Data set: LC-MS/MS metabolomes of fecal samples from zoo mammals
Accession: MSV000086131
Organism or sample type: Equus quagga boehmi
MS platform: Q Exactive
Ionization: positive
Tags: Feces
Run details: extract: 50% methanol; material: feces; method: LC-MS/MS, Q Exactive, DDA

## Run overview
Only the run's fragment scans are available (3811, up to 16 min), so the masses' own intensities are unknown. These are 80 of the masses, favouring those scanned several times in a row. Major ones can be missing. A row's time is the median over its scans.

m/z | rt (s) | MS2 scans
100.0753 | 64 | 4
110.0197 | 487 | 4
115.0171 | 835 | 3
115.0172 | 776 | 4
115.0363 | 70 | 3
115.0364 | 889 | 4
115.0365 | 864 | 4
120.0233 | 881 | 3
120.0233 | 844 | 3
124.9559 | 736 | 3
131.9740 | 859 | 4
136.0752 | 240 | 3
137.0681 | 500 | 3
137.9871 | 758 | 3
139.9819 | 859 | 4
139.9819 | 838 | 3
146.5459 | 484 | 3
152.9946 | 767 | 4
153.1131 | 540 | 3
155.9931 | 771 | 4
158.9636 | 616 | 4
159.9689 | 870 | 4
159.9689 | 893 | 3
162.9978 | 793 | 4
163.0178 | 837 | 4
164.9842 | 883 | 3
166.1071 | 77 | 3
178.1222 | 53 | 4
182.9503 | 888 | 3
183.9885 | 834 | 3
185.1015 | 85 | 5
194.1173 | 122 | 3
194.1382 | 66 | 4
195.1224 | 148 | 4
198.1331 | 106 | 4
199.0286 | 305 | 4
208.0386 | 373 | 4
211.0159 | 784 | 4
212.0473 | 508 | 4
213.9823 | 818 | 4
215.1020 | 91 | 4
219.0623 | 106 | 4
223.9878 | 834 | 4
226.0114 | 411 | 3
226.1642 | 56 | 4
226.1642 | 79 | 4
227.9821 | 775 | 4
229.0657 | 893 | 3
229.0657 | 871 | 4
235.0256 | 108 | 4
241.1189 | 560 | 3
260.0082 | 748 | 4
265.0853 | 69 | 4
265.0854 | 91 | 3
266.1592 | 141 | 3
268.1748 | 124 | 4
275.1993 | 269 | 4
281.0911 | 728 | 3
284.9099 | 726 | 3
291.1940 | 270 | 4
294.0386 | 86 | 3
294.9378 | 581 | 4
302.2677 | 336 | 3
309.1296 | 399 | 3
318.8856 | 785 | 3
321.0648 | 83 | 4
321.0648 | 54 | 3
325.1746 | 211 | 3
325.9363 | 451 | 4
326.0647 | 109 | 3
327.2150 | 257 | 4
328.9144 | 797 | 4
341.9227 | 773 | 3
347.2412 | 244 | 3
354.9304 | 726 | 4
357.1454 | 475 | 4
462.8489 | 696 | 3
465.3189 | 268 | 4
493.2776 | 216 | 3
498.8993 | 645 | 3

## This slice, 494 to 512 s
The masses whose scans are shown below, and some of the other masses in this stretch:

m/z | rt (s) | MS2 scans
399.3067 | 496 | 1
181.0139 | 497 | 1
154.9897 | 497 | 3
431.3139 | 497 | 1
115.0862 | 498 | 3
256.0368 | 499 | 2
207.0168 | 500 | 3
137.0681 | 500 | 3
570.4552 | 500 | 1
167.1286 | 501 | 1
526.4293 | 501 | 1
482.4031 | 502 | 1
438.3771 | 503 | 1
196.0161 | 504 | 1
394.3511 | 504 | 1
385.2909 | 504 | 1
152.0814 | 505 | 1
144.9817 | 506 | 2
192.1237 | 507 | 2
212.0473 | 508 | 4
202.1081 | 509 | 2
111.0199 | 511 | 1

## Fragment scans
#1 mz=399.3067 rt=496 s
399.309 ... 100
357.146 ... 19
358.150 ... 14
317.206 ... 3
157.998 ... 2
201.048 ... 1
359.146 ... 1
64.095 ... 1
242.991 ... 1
The ion is C21H44NaO5+. Another ion of the same compound would help confirm this.

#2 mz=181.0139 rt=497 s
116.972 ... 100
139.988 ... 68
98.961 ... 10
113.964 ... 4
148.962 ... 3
Reads as inorganic or metal-containing ion.

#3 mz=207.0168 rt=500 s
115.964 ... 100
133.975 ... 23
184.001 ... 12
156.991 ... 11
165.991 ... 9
Reads as inorganic or metal-containing ion.

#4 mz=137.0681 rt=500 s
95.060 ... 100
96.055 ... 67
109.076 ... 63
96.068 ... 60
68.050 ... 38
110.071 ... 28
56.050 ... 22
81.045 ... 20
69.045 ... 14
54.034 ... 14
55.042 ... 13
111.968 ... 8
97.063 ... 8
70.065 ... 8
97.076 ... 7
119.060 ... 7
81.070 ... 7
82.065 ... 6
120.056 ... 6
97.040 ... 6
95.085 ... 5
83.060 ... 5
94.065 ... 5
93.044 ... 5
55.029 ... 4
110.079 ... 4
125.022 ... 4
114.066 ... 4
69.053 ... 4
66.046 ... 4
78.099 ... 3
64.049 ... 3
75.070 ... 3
Fragments with one fitting formula: 97.076 C5H9N2+, 96.055 C4H6N3+, 95.060 C5H7N2+, 93.044 C5H5N2+, 83.060 C4H7N2+, 82.065 C5H8N+, 81.045 C4H5N2+, 70.065 C4H8N+, 69.045 C3H5N2+, 68.050 C4H6N+, 56.050 C3H6N+, 54.034 C3H4N+. Formula: undetermined. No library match.

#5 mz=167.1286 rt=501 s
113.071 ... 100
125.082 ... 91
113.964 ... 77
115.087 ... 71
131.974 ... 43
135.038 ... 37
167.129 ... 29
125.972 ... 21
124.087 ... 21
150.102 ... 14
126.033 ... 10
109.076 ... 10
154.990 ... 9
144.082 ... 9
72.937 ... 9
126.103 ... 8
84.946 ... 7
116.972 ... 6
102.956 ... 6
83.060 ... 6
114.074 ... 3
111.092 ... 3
The ion is C8H15N4+. A better scan would help confirm this. Much of the strong signal is not assigned to this ion.

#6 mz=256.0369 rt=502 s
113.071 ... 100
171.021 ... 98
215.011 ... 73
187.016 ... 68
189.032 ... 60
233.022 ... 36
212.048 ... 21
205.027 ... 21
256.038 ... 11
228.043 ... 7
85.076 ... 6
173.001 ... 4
Precursor loses CO2 to 212.048. Fragments with one fitting formula: 113.071 C5H9N2O+. Formula: undetermined. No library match.

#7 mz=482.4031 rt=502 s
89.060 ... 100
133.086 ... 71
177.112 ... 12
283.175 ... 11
Likely formula C25H52O7 ([M+NH4]+, ion C25H56NO7+).
Chance of each structure for C25H52O7 [M+NH4]+:
CCCCCCCCCCCCCOCCOCCOCCOCCOCCOCCO: 0.27
CCCCCCCCCCCC(C)OCCOCCOCCOCCOCCOCCO (in silico): 0.08
other: 0.65
Peaks:
283.175 = C12H27O7+

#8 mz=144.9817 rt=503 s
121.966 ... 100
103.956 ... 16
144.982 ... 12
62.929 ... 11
Reads as inorganic or metal-containing ion.

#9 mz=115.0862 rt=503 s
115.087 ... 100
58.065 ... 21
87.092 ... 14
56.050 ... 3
Tentatively 1,3-Dimethyl-2-imidazolidinone, CN1CCN(C)C1=O (C5H10N2O, [M+H]+).
Chance of each structure for C5H10N2O [M+H]+:
1,3-Dimethyl-2-imidazolidinone, CN1CCN(C)C1=O: 0.68
1-methylpiperazin-2-one, CN1CCNCC1=O: 0.07
other: 0.25
Peaks:
56.050 = C3H6N+ (C2H5NO lost)
58.065 = C3H8N+ (C2H3NO lost)
87.092 = C4H11N2+ (CO lost)
115.087 = precursor

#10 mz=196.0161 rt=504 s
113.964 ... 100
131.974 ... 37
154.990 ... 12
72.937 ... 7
Reads as inorganic or metal-containing ion.

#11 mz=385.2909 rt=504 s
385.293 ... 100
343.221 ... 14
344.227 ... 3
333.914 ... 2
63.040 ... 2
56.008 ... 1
The ion is C20H42NaO5+. Another ion of the same compound would help confirm this.

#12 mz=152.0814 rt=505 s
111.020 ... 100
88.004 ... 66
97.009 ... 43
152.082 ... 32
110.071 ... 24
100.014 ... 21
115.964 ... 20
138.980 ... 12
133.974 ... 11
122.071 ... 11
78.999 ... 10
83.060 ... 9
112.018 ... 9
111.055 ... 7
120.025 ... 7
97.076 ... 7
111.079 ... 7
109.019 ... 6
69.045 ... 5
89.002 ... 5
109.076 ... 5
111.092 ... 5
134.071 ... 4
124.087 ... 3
The ion is C7H10N3O+. A better scan would help confirm this. Much of the strong signal is not assigned to this ion.

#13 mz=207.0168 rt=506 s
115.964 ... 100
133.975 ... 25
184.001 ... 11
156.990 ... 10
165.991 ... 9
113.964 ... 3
Reads as inorganic or metal-containing ion. A better scan would help confirm this.

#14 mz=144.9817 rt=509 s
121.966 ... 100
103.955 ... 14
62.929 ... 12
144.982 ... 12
Reads as inorganic or metal-containing ion.

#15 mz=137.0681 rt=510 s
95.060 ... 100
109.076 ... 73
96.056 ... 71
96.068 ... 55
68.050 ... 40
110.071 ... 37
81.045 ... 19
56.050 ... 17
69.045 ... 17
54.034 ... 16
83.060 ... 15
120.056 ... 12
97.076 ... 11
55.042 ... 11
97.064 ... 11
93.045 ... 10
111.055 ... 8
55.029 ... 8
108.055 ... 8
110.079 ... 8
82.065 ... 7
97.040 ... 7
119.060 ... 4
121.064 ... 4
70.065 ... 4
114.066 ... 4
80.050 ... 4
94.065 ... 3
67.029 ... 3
Tentatively 1,3-Dimethyl-2-imidazolidinone, CN1CCN(C)C1=O (C5H10N2O, [M+Na]+). Another ion of the same compound would help confirm this.
Peaks:
54.034 = C3H4N+ (C2H6NNaO lost)
55.029 = C2H3N2+ (C3H7NaO lost)
56.050 = C3H6N+ (C2H4NNaO lost)
68.050 = C4H6N+ (CH4NNaO lost)
69.045 = C3H5N2+ (C2H5NaO lost)
81.045 = C4H5N2+
82.065 = C5H8N+ (H2NNaO lost)
83.060 = C4H7N2+ (CH3NaO lost)
95.060 = C5H7N2+
97.076 = C5H9N2+ (HNaO lost)

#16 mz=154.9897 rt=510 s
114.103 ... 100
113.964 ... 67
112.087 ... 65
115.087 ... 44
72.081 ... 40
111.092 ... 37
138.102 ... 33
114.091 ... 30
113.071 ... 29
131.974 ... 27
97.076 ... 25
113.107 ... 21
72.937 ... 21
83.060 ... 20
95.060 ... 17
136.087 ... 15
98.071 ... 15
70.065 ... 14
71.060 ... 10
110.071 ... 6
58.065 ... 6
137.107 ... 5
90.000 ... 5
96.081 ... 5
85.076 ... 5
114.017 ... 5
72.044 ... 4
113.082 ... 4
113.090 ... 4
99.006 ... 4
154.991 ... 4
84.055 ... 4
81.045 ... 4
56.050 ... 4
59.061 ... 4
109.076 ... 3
Likely iron adduct ion: FeC4H7N2O+. A better scan would help confirm this.

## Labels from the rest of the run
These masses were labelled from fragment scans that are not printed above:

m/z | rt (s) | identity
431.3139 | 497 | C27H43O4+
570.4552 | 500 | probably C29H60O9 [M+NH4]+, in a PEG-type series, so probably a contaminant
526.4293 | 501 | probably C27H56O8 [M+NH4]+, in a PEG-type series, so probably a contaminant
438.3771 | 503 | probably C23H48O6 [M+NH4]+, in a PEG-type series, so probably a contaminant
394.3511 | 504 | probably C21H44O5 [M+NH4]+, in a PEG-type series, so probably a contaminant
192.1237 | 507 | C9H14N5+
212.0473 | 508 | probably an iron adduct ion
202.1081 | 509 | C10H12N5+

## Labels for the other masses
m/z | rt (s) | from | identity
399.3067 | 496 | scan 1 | probably C21H44NaO5+
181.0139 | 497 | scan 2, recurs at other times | probably an inorganic or metal-containing ion (perhaps background, or a peak's tail)
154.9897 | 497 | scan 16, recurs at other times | probably an iron adduct ion (perhaps background, or a peak's tail)
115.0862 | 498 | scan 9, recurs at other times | tentatively 1,3-Dimethyl-2-imidazolidinone, C5H10N2O [M+H]+ (perhaps background, or a peak's tail)
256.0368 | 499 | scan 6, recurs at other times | not assigned (perhaps background, or a peak's tail)
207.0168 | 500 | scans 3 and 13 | probably an inorganic or metal-containing ion
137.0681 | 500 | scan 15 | tentatively 1,3-Dimethyl-2-imidazolidinone, C5H10N2O [M+Na]+
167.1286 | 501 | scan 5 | probably C8H15N4+ (the spectrum may be mixed)
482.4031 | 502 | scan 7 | probably C25H52O7 [M+NH4]+, in a PEG-type series, so probably a contaminant
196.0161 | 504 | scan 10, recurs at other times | probably an inorganic or metal-containing ion (perhaps background, or a peak's tail)
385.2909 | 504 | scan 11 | probably C20H42NaO5+
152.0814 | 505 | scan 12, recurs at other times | probably C7H10N3O+ (the spectrum may be mixed) (perhaps background, or a peak's tail)
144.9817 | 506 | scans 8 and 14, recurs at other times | probably an inorganic or metal-containing ion (perhaps background, or a peak's tail)
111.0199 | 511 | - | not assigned